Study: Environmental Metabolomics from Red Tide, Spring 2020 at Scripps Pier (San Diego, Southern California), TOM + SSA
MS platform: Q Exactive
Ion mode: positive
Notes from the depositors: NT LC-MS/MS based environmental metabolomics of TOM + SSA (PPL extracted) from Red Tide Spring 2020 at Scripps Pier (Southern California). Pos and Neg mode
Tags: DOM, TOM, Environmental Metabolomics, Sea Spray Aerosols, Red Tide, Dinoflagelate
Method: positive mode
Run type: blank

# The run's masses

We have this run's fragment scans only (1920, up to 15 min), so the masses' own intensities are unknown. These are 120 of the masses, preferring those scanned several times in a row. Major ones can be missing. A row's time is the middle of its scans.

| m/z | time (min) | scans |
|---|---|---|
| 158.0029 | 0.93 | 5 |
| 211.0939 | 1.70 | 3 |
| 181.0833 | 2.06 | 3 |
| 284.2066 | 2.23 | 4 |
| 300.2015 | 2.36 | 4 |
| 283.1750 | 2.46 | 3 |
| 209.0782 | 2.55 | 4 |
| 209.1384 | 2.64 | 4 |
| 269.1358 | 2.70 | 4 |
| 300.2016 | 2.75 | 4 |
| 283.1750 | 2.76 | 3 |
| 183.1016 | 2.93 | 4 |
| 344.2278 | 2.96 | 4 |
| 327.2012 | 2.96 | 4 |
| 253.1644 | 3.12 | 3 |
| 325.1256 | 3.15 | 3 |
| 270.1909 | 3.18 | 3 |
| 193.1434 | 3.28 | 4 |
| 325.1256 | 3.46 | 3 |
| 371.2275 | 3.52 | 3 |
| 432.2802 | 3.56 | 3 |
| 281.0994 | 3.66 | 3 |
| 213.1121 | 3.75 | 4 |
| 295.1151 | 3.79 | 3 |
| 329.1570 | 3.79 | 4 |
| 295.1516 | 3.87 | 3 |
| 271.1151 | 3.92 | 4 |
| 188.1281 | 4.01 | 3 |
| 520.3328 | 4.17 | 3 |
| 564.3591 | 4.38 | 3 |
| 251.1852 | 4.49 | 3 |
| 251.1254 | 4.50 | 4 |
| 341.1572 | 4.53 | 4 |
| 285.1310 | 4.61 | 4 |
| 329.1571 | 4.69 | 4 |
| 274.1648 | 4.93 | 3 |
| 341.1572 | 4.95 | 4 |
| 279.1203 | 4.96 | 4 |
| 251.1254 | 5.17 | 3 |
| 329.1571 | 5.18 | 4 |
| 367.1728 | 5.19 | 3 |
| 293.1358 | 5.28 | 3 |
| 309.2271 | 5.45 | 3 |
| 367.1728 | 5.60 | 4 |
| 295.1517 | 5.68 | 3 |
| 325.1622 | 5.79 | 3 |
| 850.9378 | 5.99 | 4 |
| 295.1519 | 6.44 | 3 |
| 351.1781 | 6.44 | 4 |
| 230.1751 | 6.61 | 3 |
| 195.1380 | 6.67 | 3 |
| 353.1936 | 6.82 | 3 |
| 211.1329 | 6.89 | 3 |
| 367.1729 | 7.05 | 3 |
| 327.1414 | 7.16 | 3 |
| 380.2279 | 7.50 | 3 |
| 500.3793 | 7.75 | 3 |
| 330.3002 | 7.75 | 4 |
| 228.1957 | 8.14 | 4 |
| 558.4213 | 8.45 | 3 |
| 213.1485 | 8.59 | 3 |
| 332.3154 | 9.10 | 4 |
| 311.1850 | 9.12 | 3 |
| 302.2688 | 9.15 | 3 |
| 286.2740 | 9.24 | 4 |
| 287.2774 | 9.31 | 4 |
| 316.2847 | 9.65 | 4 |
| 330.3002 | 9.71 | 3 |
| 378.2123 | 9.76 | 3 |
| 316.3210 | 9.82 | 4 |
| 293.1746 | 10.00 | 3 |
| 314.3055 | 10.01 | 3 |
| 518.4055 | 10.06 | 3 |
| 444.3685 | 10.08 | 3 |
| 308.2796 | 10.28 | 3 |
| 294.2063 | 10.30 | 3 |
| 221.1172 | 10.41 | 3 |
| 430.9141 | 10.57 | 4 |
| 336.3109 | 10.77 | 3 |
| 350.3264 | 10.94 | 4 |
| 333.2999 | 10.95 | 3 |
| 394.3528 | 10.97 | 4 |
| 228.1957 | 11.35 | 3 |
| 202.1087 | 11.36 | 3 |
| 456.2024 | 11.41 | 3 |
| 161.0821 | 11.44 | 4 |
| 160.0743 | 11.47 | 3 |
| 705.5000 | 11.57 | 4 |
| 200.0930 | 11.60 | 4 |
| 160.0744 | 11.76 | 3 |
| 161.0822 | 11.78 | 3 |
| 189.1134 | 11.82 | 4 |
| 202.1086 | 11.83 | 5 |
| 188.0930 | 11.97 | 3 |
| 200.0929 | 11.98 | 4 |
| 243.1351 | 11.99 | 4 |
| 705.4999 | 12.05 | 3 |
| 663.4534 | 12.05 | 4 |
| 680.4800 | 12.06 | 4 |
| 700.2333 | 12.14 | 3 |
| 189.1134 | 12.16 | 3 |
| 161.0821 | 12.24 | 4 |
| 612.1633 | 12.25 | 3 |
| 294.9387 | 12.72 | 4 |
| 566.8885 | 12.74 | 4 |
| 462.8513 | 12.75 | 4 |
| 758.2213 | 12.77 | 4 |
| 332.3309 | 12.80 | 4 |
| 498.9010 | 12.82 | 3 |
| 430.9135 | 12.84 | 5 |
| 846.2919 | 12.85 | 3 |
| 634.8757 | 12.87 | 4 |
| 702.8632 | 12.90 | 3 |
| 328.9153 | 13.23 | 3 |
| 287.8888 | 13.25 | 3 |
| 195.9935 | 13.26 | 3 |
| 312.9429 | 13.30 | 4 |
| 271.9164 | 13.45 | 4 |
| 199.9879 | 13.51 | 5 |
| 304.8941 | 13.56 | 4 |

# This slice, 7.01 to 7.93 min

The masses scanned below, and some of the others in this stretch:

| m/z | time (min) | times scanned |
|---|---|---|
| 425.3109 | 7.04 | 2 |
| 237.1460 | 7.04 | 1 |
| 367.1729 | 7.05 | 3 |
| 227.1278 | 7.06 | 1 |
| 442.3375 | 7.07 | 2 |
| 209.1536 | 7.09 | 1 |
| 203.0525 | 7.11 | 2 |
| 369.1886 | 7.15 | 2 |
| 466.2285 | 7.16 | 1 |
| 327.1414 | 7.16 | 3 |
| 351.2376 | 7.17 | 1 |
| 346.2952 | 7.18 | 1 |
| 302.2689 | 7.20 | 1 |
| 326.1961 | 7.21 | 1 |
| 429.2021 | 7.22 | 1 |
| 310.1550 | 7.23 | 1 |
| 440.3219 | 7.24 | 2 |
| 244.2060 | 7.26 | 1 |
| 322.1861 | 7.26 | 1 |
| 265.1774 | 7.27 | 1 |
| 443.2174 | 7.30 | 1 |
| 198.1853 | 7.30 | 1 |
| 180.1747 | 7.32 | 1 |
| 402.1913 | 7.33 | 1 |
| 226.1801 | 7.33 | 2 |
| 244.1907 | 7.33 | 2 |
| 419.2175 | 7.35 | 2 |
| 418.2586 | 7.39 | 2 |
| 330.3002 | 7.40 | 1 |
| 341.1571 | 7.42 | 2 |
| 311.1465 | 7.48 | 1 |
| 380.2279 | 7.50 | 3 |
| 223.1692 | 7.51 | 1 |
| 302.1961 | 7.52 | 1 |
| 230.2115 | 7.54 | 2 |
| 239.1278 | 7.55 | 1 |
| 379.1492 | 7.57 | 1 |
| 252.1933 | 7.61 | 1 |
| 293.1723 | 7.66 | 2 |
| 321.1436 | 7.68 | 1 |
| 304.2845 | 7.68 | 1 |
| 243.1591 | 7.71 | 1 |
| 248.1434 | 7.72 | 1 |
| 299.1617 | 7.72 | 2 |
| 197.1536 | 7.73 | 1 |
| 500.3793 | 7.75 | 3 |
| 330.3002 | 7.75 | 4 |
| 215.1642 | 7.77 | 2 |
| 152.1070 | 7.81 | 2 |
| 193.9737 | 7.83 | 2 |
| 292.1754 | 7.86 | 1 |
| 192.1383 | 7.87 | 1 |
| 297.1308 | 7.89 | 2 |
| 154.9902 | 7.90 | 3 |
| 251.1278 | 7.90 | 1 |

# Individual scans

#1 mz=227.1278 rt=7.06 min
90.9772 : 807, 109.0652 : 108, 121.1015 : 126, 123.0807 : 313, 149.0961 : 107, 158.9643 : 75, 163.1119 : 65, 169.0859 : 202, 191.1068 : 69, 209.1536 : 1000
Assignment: C12H19O4+; most likely C12H18O4 as [M+H]+. No structure assigned. Some main peaks are unassigned, so the spectrum may be mixed.

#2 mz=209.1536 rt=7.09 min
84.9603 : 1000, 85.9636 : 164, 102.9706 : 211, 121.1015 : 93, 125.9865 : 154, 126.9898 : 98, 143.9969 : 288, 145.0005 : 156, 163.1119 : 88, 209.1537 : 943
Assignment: Ion formula C13H21O2+; adduct and structure open. A better scan would help confirm this. Some main peaks are unassigned, so the spectrum may be mixed.

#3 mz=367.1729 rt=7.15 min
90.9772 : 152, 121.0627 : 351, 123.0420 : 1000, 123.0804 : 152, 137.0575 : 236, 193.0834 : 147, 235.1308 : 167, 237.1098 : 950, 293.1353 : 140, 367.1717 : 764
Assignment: Losses from the precursor: C5H8O4 to 235.1308. Low-mass fragments fit 123.0804 C8H11O+. Ranked ion formulas (unconfirmed): C17H28NaO7+ 0.25. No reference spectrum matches.

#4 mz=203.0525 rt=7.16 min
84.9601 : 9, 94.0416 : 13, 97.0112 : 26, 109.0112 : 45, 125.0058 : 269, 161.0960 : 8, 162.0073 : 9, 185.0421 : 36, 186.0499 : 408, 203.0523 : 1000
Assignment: [M+H]+ of Diphenylsulfoxide (C12H10OS); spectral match. O=S(c1ccccc1)c1ccccc1.
Peak formulas, by exact mass: 97.0112 C5H5S+ (C7H6O lost) | 109.0112 C6H5S+ (C6H6O lost) | 125.0058 C6H5OS+ (*S(=O)c1ccccc1) | 185.0421 C12H9S+ (H2O lost) | 186.0499 C12H10S+• | 203.0523 precursor

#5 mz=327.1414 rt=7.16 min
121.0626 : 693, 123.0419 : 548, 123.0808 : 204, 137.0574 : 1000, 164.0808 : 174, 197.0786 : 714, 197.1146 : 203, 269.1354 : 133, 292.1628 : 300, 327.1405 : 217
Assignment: C14H24NaO7+; most likely C14H24O7 as [M+Na]+. No structure assigned. Confidence 0.74.
Peak formulas, by exact mass: 121.0626 C6H10NaO+ | 123.0419 C5H8NaO2+ | 123.0808 C8H11O+ | 137.0574 C6H10NaO2+ (C8H14O5 lost) | 197.0786 C8H14NaO4+ (C6H10O3 lost) | 197.1146 C9H18NaO3+ (C5H6O4 lost) | 327.1405 precursor

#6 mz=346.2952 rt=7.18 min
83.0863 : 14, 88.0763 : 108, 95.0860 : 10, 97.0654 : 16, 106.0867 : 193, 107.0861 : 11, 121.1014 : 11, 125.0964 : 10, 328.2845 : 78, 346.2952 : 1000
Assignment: Ion formula C19H40NO4+; adduct and structure open. Confidence 0.93. Likely class: Fatty Acyls.
Peak formulas, by exact mass: 83.0863 C6H11+ | 88.0763 C4H10NO+ | 95.0860 C7H11+ | 97.0654 C6H9O+ | 106.0867 C4H12NO2+ | 107.0861 C8H11+ | 121.1014 C9H13+ | 125.0964 C8H13O+ | 346.2952 precursor

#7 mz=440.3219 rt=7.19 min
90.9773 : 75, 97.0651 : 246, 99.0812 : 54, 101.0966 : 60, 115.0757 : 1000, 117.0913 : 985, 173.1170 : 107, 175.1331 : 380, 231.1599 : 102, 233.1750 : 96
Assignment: C21H46NO8+; most likely C21H42O8 as [M+NH4]+. No structure assigned. Confidence 0.97.
Peak formulas, by exact mass: 97.0651 C6H9O+ | 99.0812 C6H11O+ | 101.0966 C6H13O+ | 115.0757 C6H11O2+ | 117.0913 C6H13O2+ | 173.1170 C9H17O3+ | 175.1331 C9H19O3+ | 231.1599 C12H23O4+ | 233.1750 C12H25O4+
Structure candidates for C21H42O8 [M+NH4]+, most likely first: CC(O)COC(C)COC(C)COC(C)COC(C)COC(C)COCC1CO1 (in silico) 13% | something else 87%

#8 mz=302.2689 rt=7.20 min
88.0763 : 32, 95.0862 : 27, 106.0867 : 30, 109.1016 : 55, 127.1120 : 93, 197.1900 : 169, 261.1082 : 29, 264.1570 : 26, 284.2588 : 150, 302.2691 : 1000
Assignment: Ion formula C17H36NO3+; adduct and structure open. Confidence 0.93.
Peak formulas, by exact mass: 95.0862 C7H11+ | 109.1016 C8H13+ | 127.1120 C8H15O+ (C9H21NO2 lost) | 197.1900 C13H25O+ (C4H11NO2 lost) | 284.2588 C17H34NO2+ (H2O lost) | 302.2691 precursor

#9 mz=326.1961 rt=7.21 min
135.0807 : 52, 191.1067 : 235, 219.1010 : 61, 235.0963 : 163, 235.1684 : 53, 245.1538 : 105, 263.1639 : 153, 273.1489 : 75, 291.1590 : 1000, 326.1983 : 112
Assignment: C17H28NO5+; most likely C17H24O5 as [M+NH4]+. No structure assigned. Confidence 0.99.
Peak formulas, by exact mass: 135.0807 C9H11O+ (C8H17NO4 lost) | 191.1067 C12H15O2+ (C5H13NO3 lost) | 245.1538 C16H21O2+ | 273.1489 C17H21O3+ (2 H2O + NH3 lost) | 291.1590 C17H23O4+ (H2O + NH3 lost) | 326.1983 precursor

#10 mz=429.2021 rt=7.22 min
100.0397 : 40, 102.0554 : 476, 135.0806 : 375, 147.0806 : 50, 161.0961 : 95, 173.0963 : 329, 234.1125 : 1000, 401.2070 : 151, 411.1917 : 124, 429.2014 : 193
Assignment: C23H29N2O6+; most likely C23H28N2O6 as [M+H]+. No structure assigned. Confidence 0.83.
Peak formulas, by exact mass: 102.0554 C4H8NO2+ | 135.0806 C9H11O+ | 147.0806 C10H11O+ | 161.0961 C11H13O+ | 173.0963 C12H13O+ | 234.1125 C13H16NO3+ (C10H13NO3 lost) | 401.2070 C22H29N2O5+ (CO lost) | 411.1917 C23H27N2O5+ (H2O lost) | 429.2014 precursor
Structure candidates for C23H28N2O6 [M+H]+, most likely first: CC(C)(c1ccc(OCC(O)CNC=O)cc1)c1ccc(OCC2CNC(=O)O2)cc1 (in silico) 15% | something else 85%

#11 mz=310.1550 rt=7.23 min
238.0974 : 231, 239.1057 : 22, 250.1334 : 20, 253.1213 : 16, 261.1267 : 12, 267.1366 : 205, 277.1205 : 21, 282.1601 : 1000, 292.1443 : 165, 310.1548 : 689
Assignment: C18H20N3O2+; most likely C18H19N3O2 as [M+H]+. No structure assigned. Confidence 0.99.
Peak formulas, by exact mass: 238.0974 C14H12N3O+ (C4H8O lost) | 267.1366 C16H17N3O+• | 282.1601 C17H20N3O+ (CO lost) | 310.1548 precursor

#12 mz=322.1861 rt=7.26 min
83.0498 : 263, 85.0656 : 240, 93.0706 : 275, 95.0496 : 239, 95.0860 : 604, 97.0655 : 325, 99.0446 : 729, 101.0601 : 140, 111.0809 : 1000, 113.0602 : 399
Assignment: C14H28NO7+; most likely C14H24O7 as [M+NH4]+. No structure assigned. Confidence 0.75.
Peak formulas, by exact mass: 83.0498 C5H7O+ | 85.0656 C5H9O+ | 93.0706 C7H9+ | 95.0496 C6H7O+ | 95.0860 C7H11+ | 97.0655 C6H9O+ | 99.0446 C5H7O2+ | 101.0601 C5H9O2+ | 111.0809 C7H11O+ | 113.0602 C6H9O2+

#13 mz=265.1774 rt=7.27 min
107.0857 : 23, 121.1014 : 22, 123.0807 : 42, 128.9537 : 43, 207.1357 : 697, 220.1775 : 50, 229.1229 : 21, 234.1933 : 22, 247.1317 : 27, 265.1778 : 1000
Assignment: Tentative composition C14H26NaO3+. Confidence 0.82.
Peak formulas, by exact mass: 123.0807 C8H11O+ | 207.1357 C11H20NaO2+ (C3H6O lost) | 265.1778 precursor

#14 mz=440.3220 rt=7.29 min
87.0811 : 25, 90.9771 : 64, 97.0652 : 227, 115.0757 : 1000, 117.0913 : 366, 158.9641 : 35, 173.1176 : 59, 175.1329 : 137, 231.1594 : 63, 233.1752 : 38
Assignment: C21H46NO8+; most likely C21H42O8 as [M+NH4]+. No structure assigned. Confidence 0.98. Likely class: Organooxygen compounds.
Peak formulas, by exact mass: 97.0652 C6H9O+ | 115.0757 C6H11O2+ | 117.0913 C6H13O2+ | 173.1176 C9H17O3+ | 175.1329 C9H19O3+ | 231.1594 C12H23O4+
Structure candidates for C21H42O8 [M+NH4]+, most likely first: CC(O)COC(C)COC(C)COC(C)COC(C)COC(C)COCC1CO1 (in silico) 13% | something else 87%

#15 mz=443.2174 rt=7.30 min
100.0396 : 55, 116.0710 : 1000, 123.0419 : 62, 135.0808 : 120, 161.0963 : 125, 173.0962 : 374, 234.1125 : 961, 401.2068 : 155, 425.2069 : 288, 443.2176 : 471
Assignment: Ion formula C24H31N2O6+; adduct and structure open. Confidence 0.99. Likely class: Benzene and substituted derivatives.
Peak formulas, by exact mass: 100.0396 C4H6NO2+ | 116.0710 C5H10NO2+ | 135.0808 C9H11O+ | 161.0963 C11H13O+ | 173.0962 C12H13O+ | 234.1125 C13H16NO3+ | 443.2176 precursor

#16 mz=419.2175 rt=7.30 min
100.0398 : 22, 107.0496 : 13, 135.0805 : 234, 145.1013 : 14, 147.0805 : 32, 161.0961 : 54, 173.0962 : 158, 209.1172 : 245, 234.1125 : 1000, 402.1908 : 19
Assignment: C22H31N2O6+; most likely C22H27NO6 as [M+NH4]+. No structure assigned. Confidence 0.99.
Peak formulas, by exact mass: 135.0805 C9H11O+ | 161.0961 C11H13O+ | 173.0962 C12H13O+ | 209.1172 C12H17O3+ | 234.1125 C13H16NO3+ (C9H15NO3 lost)
Structure candidates for C22H27NO6 [M+NH4]+, most likely first: CC(C)(c1ccc(OCC(O)CO)cc1)c1ccc(OCC2CNC(=O)O2)cc1 (in silico) 19% | something else 81%

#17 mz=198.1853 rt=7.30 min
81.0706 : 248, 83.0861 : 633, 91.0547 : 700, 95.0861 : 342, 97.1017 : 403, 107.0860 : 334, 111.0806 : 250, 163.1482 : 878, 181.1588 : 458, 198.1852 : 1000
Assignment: Ion formula C12H24NO+; adduct and structure open. Confidence 1.00.
Peak formulas, by exact mass: 81.0706 C6H9+ (C6H15NO lost) | 83.0861 C6H11+ (C6H13NO lost) | 91.0547 C7H7+ | 95.0861 C7H11+ (C5H13NO lost) | 97.1017 C7H13+ (C5H11NO lost) | 107.0860 C8H11+ | 111.0806 C7H11O+ (C5H13N lost) | 163.1482 C12H19+ (H2O + NH3 lost) | 181.1588 C12H21O+ (NH3 lost) | 198.1852 precursor

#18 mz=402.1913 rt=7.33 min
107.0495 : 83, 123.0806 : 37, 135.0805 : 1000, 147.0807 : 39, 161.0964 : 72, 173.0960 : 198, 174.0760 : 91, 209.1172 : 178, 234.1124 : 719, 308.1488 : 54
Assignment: Appears at about the same time as scan 16, and the two masses fit one molecule, C22H27NO6, as [M+NH4]+ there and [M+H]+ here. So this ion is probably C22H28NO6+.
Peak formulas, by exact mass: 107.0495 C7H7O+ | 135.0805 C9H11O+ | 161.0964 C11H13O+ | 173.0960 C12H13O+ | 174.0760 C7H12NO4+ | 209.1172 C12H17O3+ (C10H11NO3 lost) | 234.1124 C13H16NO3+ (C9H12O3 lost)
Structure candidates for C22H27NO6 [M+H]+, most likely first: CC(C)(c1ccc(OCC(O)CO)cc1)c1ccc(OCC2CNC(=O)O2)cc1 (in silico) 22% | something else 78%

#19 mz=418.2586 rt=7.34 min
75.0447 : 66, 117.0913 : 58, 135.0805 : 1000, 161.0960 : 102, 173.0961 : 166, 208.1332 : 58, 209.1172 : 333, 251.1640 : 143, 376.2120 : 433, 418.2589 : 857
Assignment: C24H36NO5+; most likely C24H35NO5 as [M+H]+. No structure assigned. Confidence 0.99. Likely class: Benzene and substituted derivatives.
Peak formulas, by exact mass: 75.0447 C3H7O2+ | 117.0913 C6H13O2+ | 135.0805 C9H11O+ | 161.0960 C11H13O+ | 173.0961 C12H13O+ | 208.1332 C12H18NO2+ | 209.1172 C12H17O3+ | 251.1640 C15H23O3+ (C9H13NO2 lost) | 376.2120 C21H30NO5+ (C3H6 lost) | 418.2589 precursor
Structure candidates for C24H35NO5 [M+H]+, most likely first: CC(C)OCC(O)COc1ccc(C(C)(C)c2ccc(OCC(O)CN)cc2)cc1 (in silico) 14% | something else 86%

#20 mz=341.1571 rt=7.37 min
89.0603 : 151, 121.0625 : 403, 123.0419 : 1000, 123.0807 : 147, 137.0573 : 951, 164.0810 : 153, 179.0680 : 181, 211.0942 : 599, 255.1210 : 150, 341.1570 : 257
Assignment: Tentative composition C15H26NaO7+. Confidence 0.70.
Peak formulas, by exact mass: 89.0603 C4H9O2+ | 121.0625 C6H10NaO+ | 123.0419 C5H8NaO2+ | 123.0807 C8H11O+ | 137.0573 C6H10NaO2+ | 179.0680 C8H12NaO3+ (C7H14O4 lost) | 211.0942 C9H16NaO4+ (C6H10O3 lost) | 255.1210 C11H20NaO5+ (C4H6O2 lost) | 341.1570 precursor

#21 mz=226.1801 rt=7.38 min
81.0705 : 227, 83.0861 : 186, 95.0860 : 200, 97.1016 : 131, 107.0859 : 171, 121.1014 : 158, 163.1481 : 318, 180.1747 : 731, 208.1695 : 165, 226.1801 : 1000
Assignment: Level 3: related to the [M+H-H2O]+ ion of Brassylic acid, O=C(O)CCCCCCCCCCCC(=O)O, with +HN -O (-0.9840 Da). Ion formula C13H24NO2+. The scaffold is a hypothesis.
Peak formulas, by exact mass: 81.0705 C6H9+ (C7H15NO2 lost) | 83.0861 C6H11+ (C7H13NO2 lost) | 95.0860 C7H11+ (C6H13NO2 lost) | 97.1016 C7H13+ (C6H11NO2 lost) | 107.0859 C8H11+ (C5H13NO2 lost) | 121.1014 C9H13+ (C4H11NO2 lost) | 163.1481 C12H19+ (CH5NO2 lost) | 180.1747 C12H22N+ (CH2O2 lost) | 208.1695 C13H22NO+ (H2O lost) | 226.1801 precursor

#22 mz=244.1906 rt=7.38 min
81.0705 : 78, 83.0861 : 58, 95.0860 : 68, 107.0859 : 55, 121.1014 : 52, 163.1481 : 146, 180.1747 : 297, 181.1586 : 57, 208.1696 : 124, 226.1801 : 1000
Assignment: C13H26NO3+; most likely C13H25NO3 as [M+H]+. No structure assigned. Confidence 0.99. Likely class: Fatty Acyls.
Peak formulas, by exact mass: 81.0705 C6H9+ (C7H17NO3 lost) | 83.0861 C6H11+ (C7H15NO3 lost) | 95.0860 C7H11+ (C6H15NO3 lost) | 107.0859 C8H11+ | 121.1014 C9H13+ | 163.1481 C12H19+ | 180.1747 C12H22N+ (CH2O2 + H2O lost) | 181.1586 C12H21O+ (CH5NO2 lost) | 208.1696 C13H22NO+ (2 H2O lost) | 226.1801 C13H24NO2+ (H2O lost)
Structure candidates for C13H25NO3 [M+H]+, most likely first: 13-amino-13-oxotridecanoic acid, NC(=O)CCCCCCCCCCCC(=O)O (in silico) 21% | something else 79%

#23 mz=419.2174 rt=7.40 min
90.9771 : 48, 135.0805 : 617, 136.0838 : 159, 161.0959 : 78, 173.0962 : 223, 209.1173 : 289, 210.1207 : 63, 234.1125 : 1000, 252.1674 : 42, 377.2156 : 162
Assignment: C22H31N2O6+; most likely C22H27NO6 as [M+NH4]+. No structure assigned. Confidence 0.95. Likely class: Benzene and substituted derivatives.
Peak formulas, by exact mass: 135.0805 C9H11O+ | 161.0959 C11H13O+ | 173.0962 C12H13O+ | 209.1173 C12H17O3+ | 234.1125 C13H16NO3+ (C9H15NO3 lost)
Structure candidates for C22H27NO6 [M+NH4]+, most likely first: CC(C)(c1ccc(OCC(O)CO)cc1)c1ccc(OCC2CNC(=O)O2)cc1 (in silico) 19% | something else 81%

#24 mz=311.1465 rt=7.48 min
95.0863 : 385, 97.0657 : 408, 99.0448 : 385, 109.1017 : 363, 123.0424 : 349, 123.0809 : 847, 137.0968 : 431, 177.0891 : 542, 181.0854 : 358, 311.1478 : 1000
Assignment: Tentative composition C14H24NaO6+. Confidence 0.52.
Peak formulas, by exact mass: 95.0863 C7H11+ | 97.0657 C6H9O+ | 99.0448 C5H7O2+ | 109.1017 C8H13+ | 123.0424 C5H8NaO2+ (C9H16O4 lost) | 123.0809 C8H11O+ (C6H13NaO5 lost) | 137.0968 C9H13O+ (C5H11NaO5 lost) | 177.0891 C9H14NaO2+ (C5H10O4 lost) | 311.1478 precursor

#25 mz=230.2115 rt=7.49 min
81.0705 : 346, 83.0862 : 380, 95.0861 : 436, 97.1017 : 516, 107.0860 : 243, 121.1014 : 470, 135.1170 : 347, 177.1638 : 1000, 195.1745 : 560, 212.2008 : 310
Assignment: C13H28NO2+; most likely C13H27NO2 as [M+H]+. No structure assigned. Confidence 0.80. Likely class: Fatty Acyls.
Peak formulas, by exact mass: 81.0705 C6H9+ | 83.0862 C6H11+ (C7H17NO2 lost) | 95.0861 C7H11+ | 97.1017 C7H13+ (C6H15NO2 lost) | 107.0860 C8H11+ | 121.1014 C9H13+ | 135.1170 C10H15+ | 177.1638 C13H21+ (2 H2O + NH3 lost) | 195.1745 C13H23O+ (H2O + NH3 lost) | 212.2008 C13H26NO+ (H2O lost)
Structure candidates for C13H27NO2 [M+H]+, most likely first: NC(=O)CCCCCCCCCCCCO (in silico) 7% | 13-amino-tridecanoic acid, NCCCCCCCCCCCCC(=O)O 5% | 12-aminotridecanoic acid, CC(N)CCCCCCCCCCC(=O)O 5% | something else 83%

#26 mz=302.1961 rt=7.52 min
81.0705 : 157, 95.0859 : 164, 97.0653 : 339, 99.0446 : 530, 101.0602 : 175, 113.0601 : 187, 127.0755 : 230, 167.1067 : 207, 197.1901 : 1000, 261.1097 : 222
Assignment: Ion formula C15H28NO5+; adduct and structure open. Confidence 0.96.
Peak formulas, by exact mass: 81.0705 C6H9+ | 95.0859 C7H11+ | 97.0653 C6H9O+ | 99.0446 C5H7O2+ | 101.0602 C5H9O2+ | 113.0601 C6H9O2+ (C9H19NO3 lost) | 127.0755 C7H11O2+ (C8H17NO3 lost) | 167.1067 C10H15O2+ (C5H13NO3 lost) | 197.1901 C13H25O+ (C2H3NO4 lost)

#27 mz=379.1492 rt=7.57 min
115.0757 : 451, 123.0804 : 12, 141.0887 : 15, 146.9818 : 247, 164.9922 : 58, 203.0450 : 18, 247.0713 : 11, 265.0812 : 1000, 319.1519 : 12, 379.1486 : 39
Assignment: C14H29NaO8P+; most likely C14H29O8P as [M+Na]+. No structure assigned. Confidence 0.77.
Peak formulas, by exact mass: 115.0757 C6H11O2+ | 146.9818 C2H5NaO4P+ | 164.9922 C2H7NaO5P+ | 265.0812 C8H19NaO6P+ (C6H10O2 lost) | 379.1486 precursor

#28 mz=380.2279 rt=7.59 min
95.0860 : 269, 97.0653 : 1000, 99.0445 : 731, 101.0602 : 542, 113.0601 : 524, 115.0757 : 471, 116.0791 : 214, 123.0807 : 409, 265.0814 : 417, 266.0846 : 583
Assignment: C17H34NO8+; most likely C17H30O8 as [M+NH4]+. No structure assigned. Confidence 0.89.
Peak formulas, by exact mass: 95.0860 C7H11+ | 97.0653 C6H9O+ | 99.0445 C5H7O2+ | 101.0602 C5H9O2+ | 113.0601 C6H9O2+ | 115.0757 C6H11O2+ | 123.0807 C8H11O+

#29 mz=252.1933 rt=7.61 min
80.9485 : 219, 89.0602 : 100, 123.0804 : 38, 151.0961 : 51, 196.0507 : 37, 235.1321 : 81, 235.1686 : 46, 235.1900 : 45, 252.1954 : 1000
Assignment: Appears at about the same time as scan 25, and the two masses fit one molecule, C13H27NO2, as [M+H]+ there and [M+Na]+ here. That would make the ion C13H27NNaO2+.

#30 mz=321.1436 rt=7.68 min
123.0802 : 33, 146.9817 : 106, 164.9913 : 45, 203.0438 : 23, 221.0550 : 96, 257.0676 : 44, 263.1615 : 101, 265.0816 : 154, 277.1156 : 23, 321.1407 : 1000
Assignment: Losses from the precursor: C4H8 to 265.0816. Formula: undetermined. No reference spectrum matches.

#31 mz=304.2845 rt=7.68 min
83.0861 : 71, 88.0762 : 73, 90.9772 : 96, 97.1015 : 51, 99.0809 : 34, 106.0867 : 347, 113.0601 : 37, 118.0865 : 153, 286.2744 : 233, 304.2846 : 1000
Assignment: Ion formula C17H38NO3+; adduct and structure open. Confidence 0.99.
Peak formulas, by exact mass: 83.0861 C6H11+ | 88.0762 C4H10NO+ | 97.1015 C7H13+ | 99.0809 C6H11O+ | 106.0867 C4H12NO2+ (C13H26O lost) | 113.0601 C6H9O2+ | 118.0865 C5H12NO2+ (C12H26O lost) | 286.2744 C17H36NO2+ (H2O lost) | 304.2846 precursor
Structure candidates for C17H37NO3 [M+H]+, most likely first: CCCCCCCCCCC(O)CCN(CCO)CCO (in silico) 6% | CCCCCCCCCCCC(O)CN(CCO)CCO (in silico) 6% | something else 88%

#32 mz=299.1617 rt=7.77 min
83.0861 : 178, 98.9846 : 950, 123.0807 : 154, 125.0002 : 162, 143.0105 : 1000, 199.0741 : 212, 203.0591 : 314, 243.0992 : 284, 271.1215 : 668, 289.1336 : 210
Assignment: Tentatively Bis(2-butoxyethyl) hydrogen phosphate, CCCCOCCOP(=O)(O)OCCOCCCC or a related isomer (C12H27O6P, [M+H]+). Confidence 0.52. Likely class: Organic phosphoric acids and derivatives.
Peak formulas, by exact mass: 83.0861 C6H11+ | 98.9846 H4O4P+ | 123.0807 C8H11O+ | 125.0002 C2H6O4P+ (C10H22O2 lost) | 143.0105 C2H8O5P+ (C10H20O lost) | 199.0741 C6H16O5P+ (C6H12O lost) | 243.0992 C8H20O6P+ (C4H8 lost)
Structure candidates for C12H27O6P [M+H]+, most likely first: Bis(2-butoxyethyl) hydrogen phosphate, CCCCOCCOP(=O)(O)OCCOCCCC 14% | something else 86%

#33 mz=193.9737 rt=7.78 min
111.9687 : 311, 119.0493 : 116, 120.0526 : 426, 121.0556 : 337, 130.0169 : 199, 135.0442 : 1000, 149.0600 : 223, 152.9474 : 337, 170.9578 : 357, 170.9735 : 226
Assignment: Formula: undetermined. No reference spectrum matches.

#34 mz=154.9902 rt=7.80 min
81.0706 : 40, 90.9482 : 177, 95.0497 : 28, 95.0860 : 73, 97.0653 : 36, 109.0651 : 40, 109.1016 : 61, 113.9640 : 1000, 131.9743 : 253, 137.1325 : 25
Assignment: Reads as iron adduct ion (FeC4H7N2O+). Confidence 0.92.

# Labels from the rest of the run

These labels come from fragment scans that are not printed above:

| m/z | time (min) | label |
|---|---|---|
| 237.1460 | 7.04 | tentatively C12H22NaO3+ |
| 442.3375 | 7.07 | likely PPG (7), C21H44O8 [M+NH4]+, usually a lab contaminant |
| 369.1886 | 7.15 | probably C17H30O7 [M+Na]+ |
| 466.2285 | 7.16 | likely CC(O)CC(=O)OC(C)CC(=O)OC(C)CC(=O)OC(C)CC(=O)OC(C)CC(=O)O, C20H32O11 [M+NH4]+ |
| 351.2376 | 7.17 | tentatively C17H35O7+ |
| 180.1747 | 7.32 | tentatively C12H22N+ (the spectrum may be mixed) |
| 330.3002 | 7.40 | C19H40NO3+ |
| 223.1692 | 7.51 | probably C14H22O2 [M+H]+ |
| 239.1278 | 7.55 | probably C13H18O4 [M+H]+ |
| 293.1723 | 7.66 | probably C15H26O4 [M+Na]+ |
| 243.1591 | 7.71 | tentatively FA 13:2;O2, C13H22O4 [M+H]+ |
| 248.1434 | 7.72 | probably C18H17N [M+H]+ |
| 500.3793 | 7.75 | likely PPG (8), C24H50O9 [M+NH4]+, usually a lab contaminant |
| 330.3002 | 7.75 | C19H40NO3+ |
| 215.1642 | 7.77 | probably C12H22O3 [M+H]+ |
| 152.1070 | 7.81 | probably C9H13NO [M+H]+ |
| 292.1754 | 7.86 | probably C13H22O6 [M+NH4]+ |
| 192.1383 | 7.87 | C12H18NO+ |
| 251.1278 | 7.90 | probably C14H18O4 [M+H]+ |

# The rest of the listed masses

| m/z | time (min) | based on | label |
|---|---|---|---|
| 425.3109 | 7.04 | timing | probably [M+H]+ of the molecule that gives 442.3375 (likely PPG (7)), usually a lab contaminant |
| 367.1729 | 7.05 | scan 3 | unknown |
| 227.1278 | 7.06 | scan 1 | probably C12H18O4 [M+H]+ (the spectrum may be mixed) |
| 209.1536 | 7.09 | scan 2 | probably C13H21O2+ (the spectrum may be mixed) |
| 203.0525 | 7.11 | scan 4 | putatively Diphenylsulfoxide, C12H10OS [M+H]+, usually a lab contaminant |
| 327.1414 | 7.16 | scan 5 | probably C14H24O7 [M+Na]+ |
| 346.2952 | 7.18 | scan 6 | C19H40NO4+ |
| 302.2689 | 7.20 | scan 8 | C17H36NO3+ |
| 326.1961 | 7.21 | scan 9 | probably C17H24O5 [M+NH4]+ |
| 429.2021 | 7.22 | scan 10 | probably C23H28N2O6 [M+H]+ |
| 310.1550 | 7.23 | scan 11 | probably C18H19N3O2 [M+H]+ |
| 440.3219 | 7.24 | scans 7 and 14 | probably C21H42O8 [M+NH4]+ |
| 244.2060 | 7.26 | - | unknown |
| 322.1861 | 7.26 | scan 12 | probably C14H24O7 [M+NH4]+ |
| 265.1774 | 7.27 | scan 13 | tentatively C14H26NaO3+ |
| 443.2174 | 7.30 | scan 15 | C24H31N2O6+ |
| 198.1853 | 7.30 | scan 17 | C12H24NO+ |
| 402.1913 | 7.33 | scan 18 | probably C22H27NO6 [M+H]+ |
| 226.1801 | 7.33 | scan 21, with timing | probably [M+H-H2O]+ of the molecule that gives 244.1907 (C13H25NO3) |
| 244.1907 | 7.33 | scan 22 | probably C13H25NO3 [M+H]+ |
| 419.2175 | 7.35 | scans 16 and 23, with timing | probably [M+NH4]+ of the molecule that gives 402.1913 (C22H27NO6) |
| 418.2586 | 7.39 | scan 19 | probably C24H35NO5 [M+H]+ |
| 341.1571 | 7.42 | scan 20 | tentatively C15H26NaO7+ |
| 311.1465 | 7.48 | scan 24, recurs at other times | tentatively C14H24NaO6+ (perhaps background, or a peak's tail) |
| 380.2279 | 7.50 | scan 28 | probably C17H30O8 [M+NH4]+ |
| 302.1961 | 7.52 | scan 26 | C15H28NO5+ |
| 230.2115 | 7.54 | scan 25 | probably C13H27NO2 [M+H]+ |
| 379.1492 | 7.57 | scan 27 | probably C14H29O8P [M+Na]+ |
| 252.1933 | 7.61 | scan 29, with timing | probably [M+Na]+ of the molecule that gives 230.2115 (C13H27NO2) |
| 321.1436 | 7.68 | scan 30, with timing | probably [M+Na]+ of the molecule that gives 299.1617 (tentatively Bis(2-butoxyethyl) hydrogen phosphate or an isomer), usually a lab contaminant |
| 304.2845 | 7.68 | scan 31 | C17H38NO3+ |
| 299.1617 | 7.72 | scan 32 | tentatively Bis(2-butoxyethyl) hydrogen phosphate or an isomer, C12H27O6P [M+H]+, usually a lab contaminant |
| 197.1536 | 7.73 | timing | probably [M+H-H2O]+ of the molecule that gives 215.1642 (C12H22O3) |
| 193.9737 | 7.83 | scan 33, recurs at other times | unknown (perhaps background, or a peak's tail) |
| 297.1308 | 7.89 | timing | probably [M+Na]+ of the molecule that gives 292.1754 (C13H22O6) |
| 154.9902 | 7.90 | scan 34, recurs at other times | probably an iron adduct ion (perhaps background, or a peak's tail) |

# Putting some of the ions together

- At 7.07 min, 2 masses probably come from one molecule, likely PPG (7) (C21H44O8), usually a lab contaminant: 442.3375 [M+NH4]+ and 425.3109 [M+H]+.
- At 7.33 min, 2 masses probably come from one molecule, C22H27NO6: 402.1913 [M+H]+ and 419.2175 [M+NH4]+.
- At 7.33 min, 2 masses probably come from one molecule, C13H25NO3: 244.1907 [M+H]+ and 226.1801 [M+H-H2O]+.
- At 7.54 min, 2 masses probably come from one molecule, C13H27NO2: 230.2115 [M+H]+ and 252.1933 [M+Na]+.
- At 7.72 min, 2 masses probably come from one molecule, tentatively Bis(2-butoxyethyl) hydrogen phosphate or an isomer (C12H27O6P), usually a lab contaminant: 299.1617 [M+H]+ and 321.1436 [M+Na]+.
- At 7.77 min, 2 masses probably come from one molecule, C12H22O3: 215.1642 [M+H]+ and 197.1536 [M+H-H2O]+.
- At 7.86 min, 2 masses probably come from one molecule, C13H22O6: 292.1754 [M+NH4]+ and 297.1308 [M+Na]+.